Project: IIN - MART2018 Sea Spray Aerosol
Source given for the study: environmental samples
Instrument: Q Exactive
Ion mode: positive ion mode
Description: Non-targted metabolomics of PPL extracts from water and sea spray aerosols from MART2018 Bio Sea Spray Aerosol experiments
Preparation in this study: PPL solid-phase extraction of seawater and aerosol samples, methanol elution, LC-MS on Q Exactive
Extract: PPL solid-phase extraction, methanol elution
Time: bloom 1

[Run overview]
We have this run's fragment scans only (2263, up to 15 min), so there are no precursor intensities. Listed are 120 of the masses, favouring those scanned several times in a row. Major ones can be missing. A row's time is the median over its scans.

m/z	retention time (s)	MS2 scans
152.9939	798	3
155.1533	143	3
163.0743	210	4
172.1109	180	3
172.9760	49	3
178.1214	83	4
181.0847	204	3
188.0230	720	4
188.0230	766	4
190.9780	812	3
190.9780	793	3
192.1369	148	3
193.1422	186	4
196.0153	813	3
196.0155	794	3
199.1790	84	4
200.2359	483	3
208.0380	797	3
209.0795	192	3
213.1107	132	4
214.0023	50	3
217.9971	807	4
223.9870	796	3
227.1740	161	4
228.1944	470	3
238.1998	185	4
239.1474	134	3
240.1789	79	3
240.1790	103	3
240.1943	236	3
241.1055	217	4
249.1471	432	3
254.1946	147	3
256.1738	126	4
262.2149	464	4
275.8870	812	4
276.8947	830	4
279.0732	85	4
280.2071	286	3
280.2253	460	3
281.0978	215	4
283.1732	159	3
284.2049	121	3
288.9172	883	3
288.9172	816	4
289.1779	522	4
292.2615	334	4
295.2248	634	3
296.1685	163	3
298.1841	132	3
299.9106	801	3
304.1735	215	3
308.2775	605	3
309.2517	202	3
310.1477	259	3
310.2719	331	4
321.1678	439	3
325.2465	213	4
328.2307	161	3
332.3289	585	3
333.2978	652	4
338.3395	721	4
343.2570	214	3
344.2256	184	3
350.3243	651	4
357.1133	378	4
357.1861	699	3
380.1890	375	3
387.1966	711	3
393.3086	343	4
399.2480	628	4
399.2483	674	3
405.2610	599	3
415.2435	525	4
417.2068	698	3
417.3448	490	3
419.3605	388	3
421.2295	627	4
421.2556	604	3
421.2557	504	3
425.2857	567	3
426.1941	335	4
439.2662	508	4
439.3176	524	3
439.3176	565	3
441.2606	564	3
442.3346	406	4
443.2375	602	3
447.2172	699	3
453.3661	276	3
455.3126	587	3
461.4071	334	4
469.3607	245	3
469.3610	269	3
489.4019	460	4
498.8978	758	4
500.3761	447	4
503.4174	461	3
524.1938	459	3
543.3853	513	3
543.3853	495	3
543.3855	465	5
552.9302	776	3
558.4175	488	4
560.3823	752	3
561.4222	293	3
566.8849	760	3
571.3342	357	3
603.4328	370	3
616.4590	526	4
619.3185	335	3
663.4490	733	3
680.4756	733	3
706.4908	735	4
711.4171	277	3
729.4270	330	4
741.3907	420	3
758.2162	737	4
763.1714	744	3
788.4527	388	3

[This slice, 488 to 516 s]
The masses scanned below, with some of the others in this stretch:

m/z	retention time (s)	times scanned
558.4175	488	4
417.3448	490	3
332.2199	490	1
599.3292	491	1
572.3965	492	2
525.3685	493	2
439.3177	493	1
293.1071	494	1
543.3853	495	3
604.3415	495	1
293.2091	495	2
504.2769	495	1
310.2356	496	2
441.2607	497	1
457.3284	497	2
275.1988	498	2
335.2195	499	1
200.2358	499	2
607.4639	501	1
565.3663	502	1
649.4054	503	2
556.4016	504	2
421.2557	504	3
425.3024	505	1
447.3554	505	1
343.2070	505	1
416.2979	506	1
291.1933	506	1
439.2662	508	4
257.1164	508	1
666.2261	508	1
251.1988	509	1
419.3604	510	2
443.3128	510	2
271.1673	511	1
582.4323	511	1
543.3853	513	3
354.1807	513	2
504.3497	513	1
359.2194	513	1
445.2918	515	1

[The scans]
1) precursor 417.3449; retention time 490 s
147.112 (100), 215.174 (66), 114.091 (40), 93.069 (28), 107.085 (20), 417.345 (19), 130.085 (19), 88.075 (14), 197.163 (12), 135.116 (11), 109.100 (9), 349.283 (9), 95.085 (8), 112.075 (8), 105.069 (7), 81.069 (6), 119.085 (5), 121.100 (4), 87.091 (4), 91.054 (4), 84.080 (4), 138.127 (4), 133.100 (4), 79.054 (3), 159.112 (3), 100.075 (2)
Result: Candidate ion formulas, none certain: C26H45N2O2+ 0.78. If right, neutral C26H44N2O2, [M+H]+. Assuming C26H45N2O2+: assigned product ions: 349.283 C21H37N2O2+, 215.174 C11H23N2O2+, 197.163 C11H21N2O+, 147.112 C6H15N2O2+, 135.116 C10H15+, 130.085 C6H12NO2+, 121.100 C9H13+, 119.085 C9H11+, 114.091 C6H12NO+, 112.075 C6H10NO+, 109.100 C8H13+, 107.085 C8H11+, 105.069 C8H9+, 95.085 C7H11+, 93.069 C7H9+, 91.054 C7H7+, 88.075 C4H10NO+, 87.091 C4H11N2+, 84.080 C5H10N+, 81.069 C6H9+. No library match.

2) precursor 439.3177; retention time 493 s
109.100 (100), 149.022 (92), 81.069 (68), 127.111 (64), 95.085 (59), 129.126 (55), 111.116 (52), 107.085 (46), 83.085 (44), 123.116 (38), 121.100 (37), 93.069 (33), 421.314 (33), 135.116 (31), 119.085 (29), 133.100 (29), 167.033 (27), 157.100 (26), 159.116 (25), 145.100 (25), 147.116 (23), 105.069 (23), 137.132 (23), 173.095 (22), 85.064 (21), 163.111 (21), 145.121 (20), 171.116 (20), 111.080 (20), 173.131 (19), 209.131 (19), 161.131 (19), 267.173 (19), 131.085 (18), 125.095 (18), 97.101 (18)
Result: Ion formula probably C29H43O3+.
Peak formulas, by exact mass: 81.069 C6H9+ | 83.085 C6H11+ | 85.064 C5H9O+ | 93.069 C7H9+ | 95.085 C7H11+ | 97.101 C7H13+ | 105.069 C8H9+ | 107.085 C8H11+ | 109.100 C8H13+ | 111.080 C7H11O+ | 111.116 C8H15+ | 119.085 C9H11+ | 121.100 C9H13+ | 123.116 C9H15+ | 125.095 C8H13O+ | 127.111 C8H15O+ | 129.126 C8H17O+ | 131.085 C10H11+ | 133.100 C10H13+ | 135.116 C10H15+ | 137.132 C10H17+ | 145.100 C11H13+ | 145.121 C8H17O2+ | 147.116 C11H15+ | 149.022 C8H5O3+ | 157.100 C12H13+ | 159.116 C12H15+ | 161.131 C12H17+ | 163.111 C11H15O+ | 171.116 C13H15+ | 173.095 C12H13O+ | 173.131 C13H17+ | 209.131 C16H17+ | 267.173 C19H23O+

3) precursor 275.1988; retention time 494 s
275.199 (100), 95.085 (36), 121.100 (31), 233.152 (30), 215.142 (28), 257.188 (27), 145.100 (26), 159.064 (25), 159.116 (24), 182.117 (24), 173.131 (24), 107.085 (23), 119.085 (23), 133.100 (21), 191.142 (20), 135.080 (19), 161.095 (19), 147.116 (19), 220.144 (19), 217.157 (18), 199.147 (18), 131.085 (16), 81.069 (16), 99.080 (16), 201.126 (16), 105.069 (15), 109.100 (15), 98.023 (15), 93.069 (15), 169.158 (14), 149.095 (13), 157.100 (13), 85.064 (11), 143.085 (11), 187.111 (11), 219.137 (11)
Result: Ion formula C18H27O2+; adduct and structure open.
Peak formulas, by exact mass: 81.069 C6H9+ | 85.064 C5H9O+ | 93.069 C7H9+ | 95.085 C7H11+ | 99.080 C6H11O+ | 105.069 C8H9+ | 107.085 C8H11+ | 109.100 C8H13+ | 119.085 C9H11+ | 121.100 C9H13+ | 131.085 C10H11+ | 133.100 C10H13+ | 135.080 C9H11O+ | 143.085 C11H11+ | 145.100 C11H13+ | 147.116 C11H15+ | 149.095 C10H13O+ | 157.100 C12H13+ | 159.116 C12H15+ | 161.095 C11H13O+ | 169.158 C11H21O+ | 173.131 C13H17+ | 187.111 C13H15O+ | 191.142 C13H19O+ | 199.147 C15H19+ | 201.126 C14H17O+ | 215.142 C15H19O+ | 217.157 C15H21O+ | 219.137 C14H19O2+ | 220.144 C14H20O2+• | 233.152 C15H21O2+ | 257.188 C18H25O+ | 275.199 precursor

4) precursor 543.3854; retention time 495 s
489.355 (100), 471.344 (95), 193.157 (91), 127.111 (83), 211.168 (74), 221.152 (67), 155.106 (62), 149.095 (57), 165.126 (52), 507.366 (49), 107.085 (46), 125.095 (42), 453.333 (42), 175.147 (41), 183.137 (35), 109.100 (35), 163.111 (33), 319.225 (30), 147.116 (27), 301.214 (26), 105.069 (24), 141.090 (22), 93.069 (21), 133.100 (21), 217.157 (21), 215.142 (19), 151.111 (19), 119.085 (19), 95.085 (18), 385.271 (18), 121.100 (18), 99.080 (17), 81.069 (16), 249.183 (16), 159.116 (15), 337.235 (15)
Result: Ion C30H55O8+, likely [M+H]+ of C30H54O8; structure open. Class: Prenol lipids.
Peak formulas, by exact mass: 81.069 C6H9+ | 93.069 C7H9+ | 95.085 C7H11+ | 99.080 C6H11O+ | 105.069 C8H9+ | 107.085 C8H11+ | 109.100 C8H13+ | 119.085 C9H11+ | 121.100 C9H13+ | 125.095 C8H13O+ | 127.111 C8H15O+ | 133.100 C10H13+ | 141.090 C8H13O2+ | 147.116 C11H15+ | 149.095 C10H13O+ | 151.111 C10H15O+ | 155.106 C9H15O2+ | 159.116 C12H15+ | 163.111 C11H15O+ | 165.126 C11H17O+ | 175.147 C13H19+ | 183.137 C11H19O2+ | 193.157 C13H21O+ | 211.168 C13H23O2+ | 215.142 C15H19O+ | 217.157 C15H21O+ | 221.152 C14H21O2+ | 249.183 C16H25O2+ | 337.235 C20H33O4+ | 453.333 C30H45O3+ | 471.344 C30H47O4+ | 489.355 C30H49O5+ | 507.366 C30H51O6+

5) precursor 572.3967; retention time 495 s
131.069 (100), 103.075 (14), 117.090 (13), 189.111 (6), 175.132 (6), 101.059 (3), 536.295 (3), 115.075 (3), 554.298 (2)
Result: Ion C27H58NO11+, likely [M+NH4]+ of C27H54O11; structure open. Class: Organooxygen compounds.
Chance of each structure for C27H54O11 [M+NH4]+: CC(O)COC(C)COC(C)COC(C)COC(C)COC(C)COC(C)COC(C)COC(C)C(=O)O (in silico) 0.21 | CC(O)COC(C)COC(C)COC(C)C(=O)OC(C)COC(C)COC(C)COC(C)COC(C)CO 0.06 | CC(O)COC(C)COC(C)COC(C)COC(C)COC(C)COC(C)COC(C)COCCC(=O)O 0.04 | other 0.69
Peak formulas, by exact mass: 103.075 C5H11O2+ | 117.090 C6H13O2+ | 131.069 C6H11O3+ | 175.132 C9H19O3+ | 189.111 C9H17O4+

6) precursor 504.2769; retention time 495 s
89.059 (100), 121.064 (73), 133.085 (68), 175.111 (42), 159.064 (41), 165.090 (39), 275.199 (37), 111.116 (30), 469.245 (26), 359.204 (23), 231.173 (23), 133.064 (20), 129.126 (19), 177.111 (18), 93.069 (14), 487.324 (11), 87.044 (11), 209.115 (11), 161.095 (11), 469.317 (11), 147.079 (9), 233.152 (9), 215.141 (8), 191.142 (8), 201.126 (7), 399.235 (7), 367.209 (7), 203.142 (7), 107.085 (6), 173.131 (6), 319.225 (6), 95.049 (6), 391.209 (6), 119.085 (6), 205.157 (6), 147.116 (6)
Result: Ion C24H42NO10+, likely [M+NH4]+ of C24H38O10; structure open. A better scan would help confirm this.
Peak formulas, by exact mass: 87.044 C4H7O2+ | 89.059 C4H9O2+ | 93.069 C7H9+ | 95.049 C6H7O+ | 107.085 C8H11+ | 111.116 C8H15+ | 119.085 C9H11+ | 121.064 C8H9O+ | 129.126 C8H17O+ | 133.064 C9H9O+ | 133.085 C6H13O3+ | 147.079 C10H11O+ | 147.116 C11H15+ | 159.064 C7H11O4+ | 161.095 C11H13O+ | 165.090 C10H13O2+ | 173.131 C13H17+ | 175.111 C12H15O+ | 177.111 C8H17O4+ | 191.142 C13H19O+ | 201.126 C14H17O+ | 203.142 C14H19O+ | 205.157 C14H21O+ | 209.115 C12H17O3+ | 215.141 C15H19O+ | 231.173 C16H23O+ | 233.152 C15H21O2+ | 275.199 C18H27O2+ | 319.225 C20H31O3+ | 359.204 C18H31O7+ | 367.209 C20H31O6+ | 391.209 C22H31O6+ | 399.235 C21H35O7+

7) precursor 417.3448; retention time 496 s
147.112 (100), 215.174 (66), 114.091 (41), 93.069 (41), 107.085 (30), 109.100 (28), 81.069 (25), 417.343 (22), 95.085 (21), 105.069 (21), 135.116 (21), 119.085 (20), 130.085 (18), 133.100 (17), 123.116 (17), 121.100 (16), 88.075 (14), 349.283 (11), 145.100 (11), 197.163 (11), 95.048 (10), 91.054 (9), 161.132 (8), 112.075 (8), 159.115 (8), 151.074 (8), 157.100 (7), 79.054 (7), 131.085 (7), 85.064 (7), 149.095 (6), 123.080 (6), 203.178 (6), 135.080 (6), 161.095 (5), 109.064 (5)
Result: Losses from the precursor: C5H8 to 349.283. Candidate ion formulas, none certain: C26H45N2O2+ 0.78. If right, neutral C26H44N2O2, [M+H]+. Assuming C26H45N2O2+: fragments: 349.283 C21H37N2O2+, 215.174 C11H23N2O2+, 203.178 C15H23+, 197.163 C11H21N2O+, 161.132 C12H17+, 161.095 C11H13O+, 159.115 C12H15+, 157.100 C12H13+, 151.074 C9H11O2+, 149.095 C10H13O+, 147.112 C6H15N2O2+, 145.100 C11H13+, 135.116 C10H15+, 135.080 C9H11O+, 133.100 C10H13+, 131.085 C10H11+, 130.085 C6H12NO2+, 123.116 C9H15+, 123.080 C8H11O+, 121.100 C9H13+, 119.085 C9H11+, 114.091 C6H12NO+, 112.075 C6H10NO+, 109.100 C8H13+, 109.064 C7H9O+, 107.085 C8H11+, 105.069 C8H9+, 95.085 C7H11+, 95.048 C6H7O+, 93.069 C7H9+, 91.054 C7H7+, 88.075 C4H10NO+, 85.064 C5H9O+, 81.069 C6H9+, 79.054 C6H7+. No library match.

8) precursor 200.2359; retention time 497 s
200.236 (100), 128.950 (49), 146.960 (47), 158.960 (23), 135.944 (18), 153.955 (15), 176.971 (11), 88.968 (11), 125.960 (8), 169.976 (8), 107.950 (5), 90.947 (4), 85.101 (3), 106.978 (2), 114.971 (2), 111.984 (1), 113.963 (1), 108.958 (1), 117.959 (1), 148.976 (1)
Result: Ion formula probably C13H30N+. This spectrum alone may not be enough to confirm it. Some main peaks are unassigned, so the spectrum may be mixed.

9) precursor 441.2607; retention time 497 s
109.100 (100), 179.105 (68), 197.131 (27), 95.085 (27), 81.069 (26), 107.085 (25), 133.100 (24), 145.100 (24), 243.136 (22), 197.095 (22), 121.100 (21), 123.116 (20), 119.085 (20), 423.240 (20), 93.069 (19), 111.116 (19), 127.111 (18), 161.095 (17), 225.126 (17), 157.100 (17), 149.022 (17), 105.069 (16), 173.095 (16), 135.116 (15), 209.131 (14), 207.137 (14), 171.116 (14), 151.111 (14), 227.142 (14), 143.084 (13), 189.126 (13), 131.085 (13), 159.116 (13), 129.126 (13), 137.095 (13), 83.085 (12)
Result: Ion formula probably C27H37O5+.
Chance of each structure for C27H36O5 [M+H]+: COC(=O)C1(C)CCCC2(C)C1CCC13C=C(C(C)C)C(CC21)C1C(=O)C2OC2C(=O)C13 0.10 | COC1(C)C=C(C)C(C(C)=CC=CC=CC=CC2(C)C3OC(=O)C2(C)C(=O)C3C)OC1C 0.03 | other 0.87
Peak formulas, by exact mass: 81.069 C6H9+ | 83.085 C6H11+ | 93.069 C7H9+ | 95.085 C7H11+ | 105.069 C8H9+ | 107.085 C8H11+ | 109.100 C8H13+ | 111.116 C8H15+ | 119.085 C9H11+ | 121.100 C9H13+ | 123.116 C9H15+ | 127.111 C8H15O+ | 129.126 C8H17O+ | 131.085 C10H11+ | 133.100 C10H13+ | 135.116 C10H15+ | 137.095 C9H13O+ | 143.084 C11H11+ | 145.100 C11H13+ | 149.022 C8H5O3+ | 151.111 C10H15O+ | 157.100 C12H13+ | 159.116 C12H15+ | 161.095 C11H13O+ | 171.116 C13H15+ | 173.095 C12H13O+ | 179.105 C11H15O2+ | 189.126 C13H17O+ | 197.095 C14H13O+ | 197.131 C15H17+ | 207.137 C13H19O2+ | 209.131 C16H17+ | 225.126 C16H17O+ | 227.142 C16H19O+ | 243.136 C16H19O2+

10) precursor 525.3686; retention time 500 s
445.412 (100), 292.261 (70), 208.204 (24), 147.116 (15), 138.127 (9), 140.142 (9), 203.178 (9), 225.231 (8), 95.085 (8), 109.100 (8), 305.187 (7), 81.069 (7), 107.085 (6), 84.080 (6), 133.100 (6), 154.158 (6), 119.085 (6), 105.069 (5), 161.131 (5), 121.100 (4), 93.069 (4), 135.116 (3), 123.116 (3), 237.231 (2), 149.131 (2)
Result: Ion formula probably C29H53N2O4S+.
Peak formulas, by exact mass: 81.069 C6H9+ | 84.080 C5H10N+ | 95.085 C7H11+ | 105.069 C8H9+ | 107.085 C8H11+ | 109.100 C8H13+ | 119.085 C9H11+ | 121.100 C9H13+ | 133.100 C10H13+ | 138.127 C9H16N+ | 140.142 C9H18N+ | 147.116 C11H15+ | 154.158 C10H20N+ | 161.131 C12H17+ | 203.178 C15H23+ | 208.204 C14H26N+ | 225.231 C14H29N2+ | 292.261 C19H34NO+ | 305.187 C14H29N2O3S+ | 445.412 C29H53N2O+

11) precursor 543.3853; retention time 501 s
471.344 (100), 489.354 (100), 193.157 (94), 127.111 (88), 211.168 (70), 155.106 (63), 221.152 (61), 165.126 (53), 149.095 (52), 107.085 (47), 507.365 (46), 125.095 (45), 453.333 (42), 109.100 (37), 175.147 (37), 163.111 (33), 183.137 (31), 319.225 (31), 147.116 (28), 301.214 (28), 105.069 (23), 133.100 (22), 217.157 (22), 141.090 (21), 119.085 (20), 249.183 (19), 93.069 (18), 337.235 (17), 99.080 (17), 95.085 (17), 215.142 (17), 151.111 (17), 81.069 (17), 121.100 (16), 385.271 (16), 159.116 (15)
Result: Ion C30H55O8+, likely [M+H]+ of C30H54O8; structure open. Class: Prenol lipids.
Peak formulas, by exact mass: 81.069 C6H9+ | 93.069 C7H9+ | 95.085 C7H11+ | 99.080 C6H11O+ | 105.069 C8H9+ | 107.085 C8H11+ | 109.100 C8H13+ | 119.085 C9H11+ | 121.100 C9H13+ | 125.095 C8H13O+ | 127.111 C8H15O+ | 133.100 C10H13+ | 141.090 C8H13O2+ | 147.116 C11H15+ | 149.095 C10H13O+ | 151.111 C10H15O+ | 155.106 C9H15O2+ | 159.116 C12H15+ | 163.111 C11H15O+ | 165.126 C11H17O+ | 175.147 C13H19+ | 183.137 C11H19O2+ | 193.157 C13H21O+ | 211.168 C13H23O2+ | 215.142 C15H19O+ | 217.157 C15H21O+ | 221.152 C14H21O2+ | 249.183 C16H25O2+ | 337.235 C20H33O4+ | 453.333 C30H45O3+ | 471.344 C30H47O4+ | 489.354 C30H49O5+ | 507.365 C30H51O6+

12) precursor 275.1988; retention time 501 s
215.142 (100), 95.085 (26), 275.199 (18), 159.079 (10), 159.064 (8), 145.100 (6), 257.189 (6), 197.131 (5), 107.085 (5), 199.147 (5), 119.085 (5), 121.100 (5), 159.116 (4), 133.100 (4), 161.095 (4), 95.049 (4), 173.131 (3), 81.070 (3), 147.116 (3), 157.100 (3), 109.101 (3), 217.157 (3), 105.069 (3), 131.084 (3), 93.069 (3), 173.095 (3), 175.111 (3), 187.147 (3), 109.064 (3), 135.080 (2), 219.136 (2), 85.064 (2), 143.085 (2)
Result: Ion formula C18H27O2+; adduct and structure open.
Peak formulas, by exact mass: 95.085 C7H11+ | 107.085 C8H11+ | 119.085 C9H11+ | 121.100 C9H13+ | 133.100 C10H13+ | 145.100 C11H13+ | 159.079 C11H11O+ | 159.116 C12H15+ | 197.131 C15H17+ | 199.147 C15H19+ | 215.142 C15H19O+ | 257.189 C18H25O+ | 275.199 precursor

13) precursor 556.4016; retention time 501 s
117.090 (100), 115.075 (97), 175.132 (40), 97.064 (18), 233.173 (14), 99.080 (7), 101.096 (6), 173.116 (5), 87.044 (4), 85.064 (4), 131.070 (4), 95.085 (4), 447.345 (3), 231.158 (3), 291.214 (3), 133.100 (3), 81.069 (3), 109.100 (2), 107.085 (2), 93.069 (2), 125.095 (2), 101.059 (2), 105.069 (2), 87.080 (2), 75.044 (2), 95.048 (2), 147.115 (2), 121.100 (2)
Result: Ion C27H58NO10+, likely [M+NH4]+ of C27H54O10; structure open.
Peak formulas, by exact mass: 85.064 C5H9O+ | 87.044 C4H7O2+ | 97.064 C6H9O+ | 99.080 C6H11O+ | 101.096 C6H13O+ | 115.075 C6H11O2+ | 117.090 C6H13O2+ | 173.116 C9H17O3+ | 175.132 C9H19O3+ | 233.173 C12H25O4+

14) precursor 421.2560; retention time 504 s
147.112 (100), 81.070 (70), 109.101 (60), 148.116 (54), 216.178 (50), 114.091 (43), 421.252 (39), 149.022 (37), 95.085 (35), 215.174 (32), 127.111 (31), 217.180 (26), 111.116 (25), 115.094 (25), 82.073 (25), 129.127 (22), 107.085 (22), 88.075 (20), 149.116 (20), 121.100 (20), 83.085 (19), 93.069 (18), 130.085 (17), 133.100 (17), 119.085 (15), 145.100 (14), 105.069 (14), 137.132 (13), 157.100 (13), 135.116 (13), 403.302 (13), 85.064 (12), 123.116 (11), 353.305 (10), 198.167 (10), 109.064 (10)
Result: Ion formula C24H37O6+; adduct and structure open. A better scan would help confirm this.
Peak formulas, by exact mass: 81.070 C6H9+ | 83.085 C6H11+ | 85.064 C5H9O+ | 93.069 C7H9+ | 95.085 C7H11+ | 105.069 C8H9+ | 107.085 C8H11+ | 109.064 C7H9O+ | 109.101 C8H13+ | 111.116 C8H15+ | 119.085 C9H11+ | 121.100 C9H13+ | 123.116 C9H15+ | 127.111 C8H15O+ | 129.127 C8H17O+ | 133.100 C10H13+ | 135.116 C10H15+ | 137.132 C10H17+ | 145.100 C11H13+ | 149.022 C8H5O3+ | 157.100 C12H13+ | 421.252 precursor

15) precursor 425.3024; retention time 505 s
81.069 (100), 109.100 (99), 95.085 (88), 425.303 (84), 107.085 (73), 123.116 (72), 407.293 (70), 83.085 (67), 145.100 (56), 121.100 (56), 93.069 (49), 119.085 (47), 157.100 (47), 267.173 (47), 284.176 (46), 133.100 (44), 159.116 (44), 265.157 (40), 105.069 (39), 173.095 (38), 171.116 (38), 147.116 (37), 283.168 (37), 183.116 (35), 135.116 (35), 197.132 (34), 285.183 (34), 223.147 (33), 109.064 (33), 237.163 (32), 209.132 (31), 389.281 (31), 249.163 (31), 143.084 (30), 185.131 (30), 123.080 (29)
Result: Ion formula C28H41O3+; adduct and structure open.
Peak formulas, by exact mass: 81.069 C6H9+ | 83.085 C6H11+ | 93.069 C7H9+ | 95.085 C7H11+ | 105.069 C8H9+ | 107.085 C8H11+ | 109.064 C7H9O+ | 109.100 C8H13+ | 119.085 C9H11+ | 121.100 C9H13+ | 123.080 C8H11O+ | 123.116 C9H15+ | 133.100 C10H13+ | 135.116 C10H15+ | 143.084 C11H11+ | 145.100 C11H13+ | 147.116 C11H15+ | 157.100 C12H13+ | 159.116 C12H15+ | 171.116 C13H15+ | 173.095 C12H13O+ | 183.116 C14H15+ | 185.131 C14H17+ | 197.132 C15H17+ | 209.132 C16H17+ | 223.147 C17H19+ | 237.163 C18H21+ | 249.163 C19H21+ | 265.157 C19H21O+ | 267.173 C19H23O+ | 283.168 C19H23O2+ | 284.176 C19H24O2+• | 285.183 C19H25O2+ | 389.281 C28H37O+ | 425.303 precursor

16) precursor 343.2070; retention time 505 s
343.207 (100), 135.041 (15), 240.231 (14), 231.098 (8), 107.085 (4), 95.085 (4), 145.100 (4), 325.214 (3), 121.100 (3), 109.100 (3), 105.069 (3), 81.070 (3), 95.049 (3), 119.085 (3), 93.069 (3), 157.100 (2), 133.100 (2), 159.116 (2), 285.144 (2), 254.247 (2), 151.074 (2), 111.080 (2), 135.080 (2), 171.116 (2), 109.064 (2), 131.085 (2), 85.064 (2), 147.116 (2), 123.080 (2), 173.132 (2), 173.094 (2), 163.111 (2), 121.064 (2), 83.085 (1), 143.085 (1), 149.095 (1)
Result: By mass alone: 173.132 C13H17+, 171.116 C13H15+, 163.111 C11H15O+, 159.116 C12H15+, 157.100 C12H13+, 149.095 C10H13O+, 147.116 C11H15+, 145.100 C11H13+, 143.085 C11H11+, 135.080 C9H11O+, 133.100 C10H13+, 131.085 C10H11+, 123.080 C8H11O+, 121.100 C9H13+, 121.064 C8H9O+, 119.085 C9H11+, 111.080 C7H11O+, 109.100 C8H13+, 109.064 C7H9O+, 107.085 C8H11+, 105.069 C8H9+, 95.085 C7H11+, 95.049 C6H7O+, 93.069 C7H9+, 85.064 C5H9O+, 83.085 C6H11+, 81.070 C6H9+. No confident formula. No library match.

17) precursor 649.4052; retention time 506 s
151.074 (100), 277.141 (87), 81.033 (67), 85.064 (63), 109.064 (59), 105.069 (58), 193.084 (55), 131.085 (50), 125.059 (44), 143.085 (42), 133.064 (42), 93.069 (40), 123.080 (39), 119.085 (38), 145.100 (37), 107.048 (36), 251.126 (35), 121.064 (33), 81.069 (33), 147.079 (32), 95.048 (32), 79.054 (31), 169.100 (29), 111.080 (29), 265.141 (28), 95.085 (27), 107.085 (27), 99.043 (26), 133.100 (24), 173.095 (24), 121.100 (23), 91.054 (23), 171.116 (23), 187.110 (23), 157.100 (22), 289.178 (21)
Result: Ion formula probably C40H57O7+.
Peak formulas, by exact mass: 79.054 C6H7+ | 81.033 C5H5O+ | 81.069 C6H9+ | 85.064 C5H9O+ | 91.054 C7H7+ | 93.069 C7H9+ | 95.048 C6H7O+ | 95.085 C7H11+ | 99.043 C5H7O2+ | 105.069 C8H9+ | 107.048 C7H7O+ | 107.085 C8H11+ | 109.064 C7H9O+ | 111.080 C7H11O+ | 119.085 C9H11+ | 121.064 C8H9O+ | 121.100 C9H13+ | 123.080 C8H11O+ | 125.059 C7H9O2+ | 131.085 C10H11+ | 133.064 C9H9O+ | 133.100 C10H13+ | 143.085 C11H11+ | 145.100 C11H13+ | 147.079 C10H11O+ | 151.074 C9H11O2+ | 157.100 C12H13+ | 169.100 C13H13+ | 171.116 C13H15+ | 173.095 C12H13O+ | 187.110 C13H15O+ | 193.084 C11H13O3+ | 251.126 C14H19O4+ | 265.141 C15H21O4+ | 277.141 C16H21O4+ | 289.178 C18H25O3+

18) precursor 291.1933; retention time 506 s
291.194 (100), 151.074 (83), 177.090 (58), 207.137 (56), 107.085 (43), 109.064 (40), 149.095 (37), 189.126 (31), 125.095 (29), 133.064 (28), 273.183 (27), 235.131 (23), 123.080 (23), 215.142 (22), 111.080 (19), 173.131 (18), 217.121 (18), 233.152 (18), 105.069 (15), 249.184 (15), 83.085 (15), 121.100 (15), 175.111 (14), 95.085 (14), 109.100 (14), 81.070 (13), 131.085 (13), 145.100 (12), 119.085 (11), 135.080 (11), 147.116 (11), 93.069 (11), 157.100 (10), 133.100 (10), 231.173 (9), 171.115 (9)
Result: Ion formula C18H27O3+; adduct and structure open.
Peak formulas, by exact mass: 81.070 C6H9+ | 83.085 C6H11+ | 93.069 C7H9+ | 95.085 C7H11+ | 105.069 C8H9+ | 107.085 C8H11+ | 109.064 C7H9O+ | 109.100 C8H13+ | 111.080 C7H11O+ | 119.085 C9H11+ | 121.100 C9H13+ | 123.080 C8H11O+ | 125.095 C8H13O+ | 131.085 C10H11+ | 133.064 C9H9O+ | 133.100 C10H13+ | 135.080 C9H11O+ | 145.100 C11H13+ | 147.116 C11H15+ | 149.095 C10H13O+ | 151.074 C9H11O2+ | 157.100 C12H13+ | 171.115 C13H15+ | 173.131 C13H17+ | 175.111 C12H15O+ | 177.090 C11H13O2+ | 189.126 C13H17O+ | 207.137 C13H19O2+ | 215.142 C15H19O+ | 217.121 C14H17O2+ | 231.173 C16H23O+ | 233.152 C15H21O2+ | 235.131 C14H19O3+ | 249.184 C16H25O2+ | 273.183 C18H25O2+ | 291.194 precursor

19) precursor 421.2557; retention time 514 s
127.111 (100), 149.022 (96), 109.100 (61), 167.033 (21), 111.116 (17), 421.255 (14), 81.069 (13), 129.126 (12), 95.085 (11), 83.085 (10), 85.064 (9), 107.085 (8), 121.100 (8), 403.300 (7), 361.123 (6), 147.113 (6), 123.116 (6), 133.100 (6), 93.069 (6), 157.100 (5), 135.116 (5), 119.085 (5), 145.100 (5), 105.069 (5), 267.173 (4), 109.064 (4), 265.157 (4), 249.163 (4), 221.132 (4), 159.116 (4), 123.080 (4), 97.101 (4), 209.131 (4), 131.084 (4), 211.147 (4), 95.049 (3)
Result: Ion formula C24H37O6+; adduct and structure open.
Peak formulas, by exact mass: 81.069 C6H9+ | 83.085 C6H11+ | 85.064 C5H9O+ | 93.069 C7H9+ | 95.085 C7H11+ | 105.069 C8H9+ | 107.085 C8H11+ | 109.064 C7H9O+ | 109.100 C8H13+ | 111.116 C8H15+ | 119.085 C9H11+ | 121.100 C9H13+ | 123.116 C9H15+ | 127.111 C8H15O+ | 129.126 C8H17O+ | 133.100 C10H13+ | 135.116 C10H15+ | 145.100 C11H13+ | 149.022 C8H5O3+ | 157.100 C12H13+ | 167.033 C8H7O4+ | 421.255 precursor

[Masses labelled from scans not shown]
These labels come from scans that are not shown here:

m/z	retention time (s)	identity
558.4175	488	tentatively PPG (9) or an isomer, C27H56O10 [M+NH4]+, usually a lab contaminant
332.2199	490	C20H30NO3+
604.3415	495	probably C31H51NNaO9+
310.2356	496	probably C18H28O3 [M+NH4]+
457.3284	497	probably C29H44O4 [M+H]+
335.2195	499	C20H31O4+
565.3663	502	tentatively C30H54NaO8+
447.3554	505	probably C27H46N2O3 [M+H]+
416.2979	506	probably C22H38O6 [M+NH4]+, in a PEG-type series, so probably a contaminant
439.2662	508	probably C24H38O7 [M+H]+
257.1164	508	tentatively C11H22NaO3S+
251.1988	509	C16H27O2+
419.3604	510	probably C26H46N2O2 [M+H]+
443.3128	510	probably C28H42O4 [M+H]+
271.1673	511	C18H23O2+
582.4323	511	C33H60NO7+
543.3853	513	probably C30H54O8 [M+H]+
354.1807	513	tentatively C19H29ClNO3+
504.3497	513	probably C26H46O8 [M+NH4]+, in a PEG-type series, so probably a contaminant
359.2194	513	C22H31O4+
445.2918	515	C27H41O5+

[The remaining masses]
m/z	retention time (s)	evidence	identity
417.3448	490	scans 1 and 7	unknown
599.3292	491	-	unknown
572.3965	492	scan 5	probably C27H54O11 [M+NH4]+
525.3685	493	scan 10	tentatively C29H53N2O4S+
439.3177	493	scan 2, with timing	probably [M+H-H2O]+ of the molecule that gives 457.3284 (C29H44O4)
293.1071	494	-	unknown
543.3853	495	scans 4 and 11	probably C30H54O8 [M+H]+
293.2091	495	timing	probably [M+H]+ of the molecule that gives 310.2356 (C18H28O3)
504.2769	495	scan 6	probably C24H38O10 [M+NH4]+
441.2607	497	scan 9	tentatively C27H37O5+
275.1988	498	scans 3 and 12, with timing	probably [M+H-H2O]+ of the molecule that gives 310.2356 (C18H28O3)
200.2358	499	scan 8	tentatively C13H30N+ (the spectrum may be mixed)
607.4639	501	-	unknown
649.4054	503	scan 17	tentatively C40H57O7+
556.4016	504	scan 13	probably C27H54O10 [M+NH4]+
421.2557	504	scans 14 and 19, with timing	probably [M+H-H2O]+ of the molecule that gives 439.2662 (C24H38O7)
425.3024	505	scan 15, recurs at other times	C28H41O3+ (perhaps background, or a peak's tail)
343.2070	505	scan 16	unknown
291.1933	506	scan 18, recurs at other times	C18H27O3+ (perhaps background, or a peak's tail)
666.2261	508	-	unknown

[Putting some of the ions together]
- At 496 s, 3 masses probably come from one molecule, C18H28O3: 310.2356 [M+NH4]+, 293.2091 [M+H]+ and 275.1988 [M+H-H2O]+.
- At 497 s, 2 masses probably come from one molecule, C29H44O4: 457.3284 [M+H]+ and 439.3177 [M+H-H2O]+.
- At 508 s, 2 masses probably come from one molecule, C24H38O7: 439.2662 [M+H]+ and 421.2557 [M+H-H2O]+.